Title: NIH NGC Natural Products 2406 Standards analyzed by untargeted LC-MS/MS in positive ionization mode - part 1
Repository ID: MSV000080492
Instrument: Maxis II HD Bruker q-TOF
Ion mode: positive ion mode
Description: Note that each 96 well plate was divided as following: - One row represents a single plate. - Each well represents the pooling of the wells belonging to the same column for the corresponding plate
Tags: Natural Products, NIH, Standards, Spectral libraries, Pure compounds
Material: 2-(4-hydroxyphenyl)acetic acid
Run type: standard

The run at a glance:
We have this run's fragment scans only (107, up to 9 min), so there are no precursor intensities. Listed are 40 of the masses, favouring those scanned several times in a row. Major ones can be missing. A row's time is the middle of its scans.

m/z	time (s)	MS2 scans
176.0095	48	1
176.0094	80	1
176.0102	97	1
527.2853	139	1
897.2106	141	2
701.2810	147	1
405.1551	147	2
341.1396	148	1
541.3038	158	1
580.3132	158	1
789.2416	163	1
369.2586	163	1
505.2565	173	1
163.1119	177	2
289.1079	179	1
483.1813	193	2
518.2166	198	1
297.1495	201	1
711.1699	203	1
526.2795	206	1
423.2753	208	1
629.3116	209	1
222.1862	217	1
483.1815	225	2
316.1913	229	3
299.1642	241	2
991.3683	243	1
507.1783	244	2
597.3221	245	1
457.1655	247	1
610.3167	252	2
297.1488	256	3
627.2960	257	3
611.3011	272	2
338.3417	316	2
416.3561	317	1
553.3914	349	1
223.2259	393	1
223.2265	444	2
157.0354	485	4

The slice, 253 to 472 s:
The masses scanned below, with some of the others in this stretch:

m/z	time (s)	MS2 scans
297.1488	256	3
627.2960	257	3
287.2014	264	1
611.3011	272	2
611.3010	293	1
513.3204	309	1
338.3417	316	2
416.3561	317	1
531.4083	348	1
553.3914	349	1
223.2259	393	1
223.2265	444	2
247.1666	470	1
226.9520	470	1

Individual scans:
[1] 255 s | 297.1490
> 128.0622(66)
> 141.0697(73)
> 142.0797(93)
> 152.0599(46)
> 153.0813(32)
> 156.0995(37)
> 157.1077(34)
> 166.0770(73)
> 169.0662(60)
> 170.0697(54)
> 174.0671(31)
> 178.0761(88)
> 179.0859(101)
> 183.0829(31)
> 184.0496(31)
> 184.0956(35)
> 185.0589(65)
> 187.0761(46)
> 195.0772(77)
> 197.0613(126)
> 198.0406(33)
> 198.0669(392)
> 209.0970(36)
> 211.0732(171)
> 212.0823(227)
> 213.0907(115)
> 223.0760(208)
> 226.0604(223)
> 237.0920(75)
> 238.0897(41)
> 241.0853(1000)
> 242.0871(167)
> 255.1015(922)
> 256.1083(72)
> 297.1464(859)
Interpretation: C19H21O3+; most likely C19H20O3 as [M+H]+. No structure assigned.
Peak formulas, by exact mass:
- 141.0697: C11H9+
- 169.0662: C12H9O+
- 179.0859: C14H11+
- 185.0589: C12H9O2+
- 187.0761: C12H11O2+
- 197.0613: C13H9O2+
- 211.0732: C14H11O2+
- 213.0907: C14H13O2+
- 223.0760: C15H11O2+
- 237.0920: C16H13O2+
- 241.0853: C15H13O3+
- 255.1015: C16H15O3+
- 297.1464: C19H21O3+ precursor
Possible structures for C19H20O3 [M+H]+ (probability):
- Dimethyl allyl xanthyletin, C=CC(C)(C)c1cc2cc3c(cc2oc1=O)OC(C)(C)C=C3, p=0.09
- exo-Dehydrochalepin, C=CC(C)(C)c1cc2cc3c(cc2oc1=O)OC(C(=C)C)C3, p=0.04
- other, p=0.87

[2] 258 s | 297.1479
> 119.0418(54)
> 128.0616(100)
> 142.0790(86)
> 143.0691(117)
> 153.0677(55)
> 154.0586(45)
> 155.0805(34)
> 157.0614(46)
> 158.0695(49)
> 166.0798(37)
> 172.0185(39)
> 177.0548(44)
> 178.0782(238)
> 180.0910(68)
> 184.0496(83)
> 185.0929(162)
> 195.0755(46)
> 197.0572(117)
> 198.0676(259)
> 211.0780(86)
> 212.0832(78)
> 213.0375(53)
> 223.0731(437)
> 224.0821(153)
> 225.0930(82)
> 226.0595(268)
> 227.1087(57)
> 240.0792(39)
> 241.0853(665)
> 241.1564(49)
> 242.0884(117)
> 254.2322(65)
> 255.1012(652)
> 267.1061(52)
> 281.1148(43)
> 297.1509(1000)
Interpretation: Tentative composition C19H21O3+.
Peak formulas, by exact mass:
- 143.0691: C7H11O3+
- 177.0548: C10H9O3+
- 223.0731: C15H11O2+
- 225.0930: C15H13O2+
- 227.1087: C15H15O2+
- 241.0853: C15H13O3+
- 241.1564: C17H21O+
- 255.1012: C16H15O3+
- 281.1148: C18H17O3+
- 297.1509: C19H21O3+ precursor
Possible structures for C19H22O4 [M+H-H2O]+ (probability):
- C=CC(C)(C)c1cc2cc3c(cc2oc1=O)OC(C(C)(C)O)C3, p=0.23
- other, p=0.77

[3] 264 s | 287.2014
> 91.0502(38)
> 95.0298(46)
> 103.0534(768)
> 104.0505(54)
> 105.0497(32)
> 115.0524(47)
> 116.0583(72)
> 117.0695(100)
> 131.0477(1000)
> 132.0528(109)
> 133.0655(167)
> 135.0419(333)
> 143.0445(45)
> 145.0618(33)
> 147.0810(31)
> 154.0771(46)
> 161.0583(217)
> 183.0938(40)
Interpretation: C19H27O2+; most likely C19H26O2 as [M+H]+. No structure assigned.
Peak formulas, by exact mass:
- 103.0534: C8H7+
- 115.0524: C9H7+
- 117.0695: C9H9+
- 131.0477: C9H7O+
- 133.0655: C9H9O+
- 161.0583: C10H9O2+
Possible structures for C19H26O2 [M+H]+ (probability):
- Citronellyl cinnamate, CC(C)=CCCC(C)CCOC(=O)C=Cc1ccccc1, p=0.29
- dec-9-enyl (E)-3-phenylprop-2-enoate, C=CCCCCCCCCOC(=O)C=Cc1ccccc1, p=0.06
- CC1CCC(C)(COC(=O)C=Cc2ccccc2)C1(C)C, p=0.04
- other, p=0.61

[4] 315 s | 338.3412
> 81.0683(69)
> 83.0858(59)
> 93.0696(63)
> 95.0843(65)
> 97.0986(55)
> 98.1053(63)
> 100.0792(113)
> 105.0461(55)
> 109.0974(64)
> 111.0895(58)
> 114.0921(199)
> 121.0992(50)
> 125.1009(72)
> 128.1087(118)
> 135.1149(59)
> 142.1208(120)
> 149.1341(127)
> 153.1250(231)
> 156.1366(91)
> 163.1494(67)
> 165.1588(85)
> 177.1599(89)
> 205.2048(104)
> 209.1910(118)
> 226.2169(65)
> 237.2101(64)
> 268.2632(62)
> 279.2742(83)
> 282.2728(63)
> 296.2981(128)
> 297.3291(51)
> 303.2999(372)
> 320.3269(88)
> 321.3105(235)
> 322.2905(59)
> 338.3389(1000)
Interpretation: Tentative composition C22H44NO+.

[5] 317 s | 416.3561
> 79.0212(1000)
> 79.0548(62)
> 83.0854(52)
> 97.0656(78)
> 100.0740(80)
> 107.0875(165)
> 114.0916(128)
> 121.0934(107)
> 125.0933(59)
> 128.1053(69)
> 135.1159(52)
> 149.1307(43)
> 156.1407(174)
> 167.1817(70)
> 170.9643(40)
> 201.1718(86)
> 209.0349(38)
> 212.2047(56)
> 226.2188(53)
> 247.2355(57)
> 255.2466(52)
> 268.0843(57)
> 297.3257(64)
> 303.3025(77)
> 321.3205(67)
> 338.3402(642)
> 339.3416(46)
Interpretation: Tentative composition C27H46NO2+. A better scan would help confirm this. Some main peaks are unassigned, so the spectrum may be mixed.

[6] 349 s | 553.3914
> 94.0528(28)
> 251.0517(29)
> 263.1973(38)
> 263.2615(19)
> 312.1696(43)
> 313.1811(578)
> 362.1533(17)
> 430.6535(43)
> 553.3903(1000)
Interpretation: Tentative composition C30H58NaO5S+.
Peak formulas, by exact mass:
- 263.1973: C15H28NaO2+
- 553.3903: C30H58NaO5S+ precursor
Possible structures for C30H58O5S [M+Na]+ (probability):
- Didodecyl 3,3'-sulphinylbispropionate, CCCCCCCCCCCCOC(=O)CC[S+]([O-])CCC(=O)OCCCCCCCCCCCC, p=0.37
- other, p=0.63

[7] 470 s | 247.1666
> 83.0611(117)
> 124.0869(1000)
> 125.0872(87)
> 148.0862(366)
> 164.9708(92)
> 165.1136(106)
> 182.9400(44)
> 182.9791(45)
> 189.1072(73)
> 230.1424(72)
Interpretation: Tentative composition C12H19N6+.
Peak formulas, by exact mass:
- 83.0611: C4H7N2+
- 124.0869: C6H10N3+
- 148.0862: C8H10N3+
- 165.1136: C8H13N4+
- 230.1424: C12H16N5+

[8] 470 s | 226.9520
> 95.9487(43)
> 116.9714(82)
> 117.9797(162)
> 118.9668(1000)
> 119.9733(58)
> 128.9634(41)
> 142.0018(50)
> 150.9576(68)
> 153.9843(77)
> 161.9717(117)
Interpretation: Likely salt cluster ion. A better scan would help confirm this.

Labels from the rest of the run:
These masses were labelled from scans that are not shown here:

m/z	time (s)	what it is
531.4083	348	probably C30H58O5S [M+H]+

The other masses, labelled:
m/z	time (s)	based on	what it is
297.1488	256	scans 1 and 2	probably C19H20O3 [M+H]+
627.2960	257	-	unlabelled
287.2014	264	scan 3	probably C19H26O2 [M+H]+
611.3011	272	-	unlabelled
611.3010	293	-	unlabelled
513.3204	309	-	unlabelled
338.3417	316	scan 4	tentatively C22H44NO+
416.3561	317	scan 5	tentatively C27H46NO2+ (the spectrum may be mixed)
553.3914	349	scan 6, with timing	probably [M+Na]+ of the molecule that gives 531.4083 (C30H58O5S)
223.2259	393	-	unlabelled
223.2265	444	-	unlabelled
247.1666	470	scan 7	tentatively C12H19N6+
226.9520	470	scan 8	probably a salt cluster ion

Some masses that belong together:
- At 348 s, 2 masses probably come from one molecule, C30H58O5S: 531.4083 [M+H]+ and 553.3914 [M+Na]+.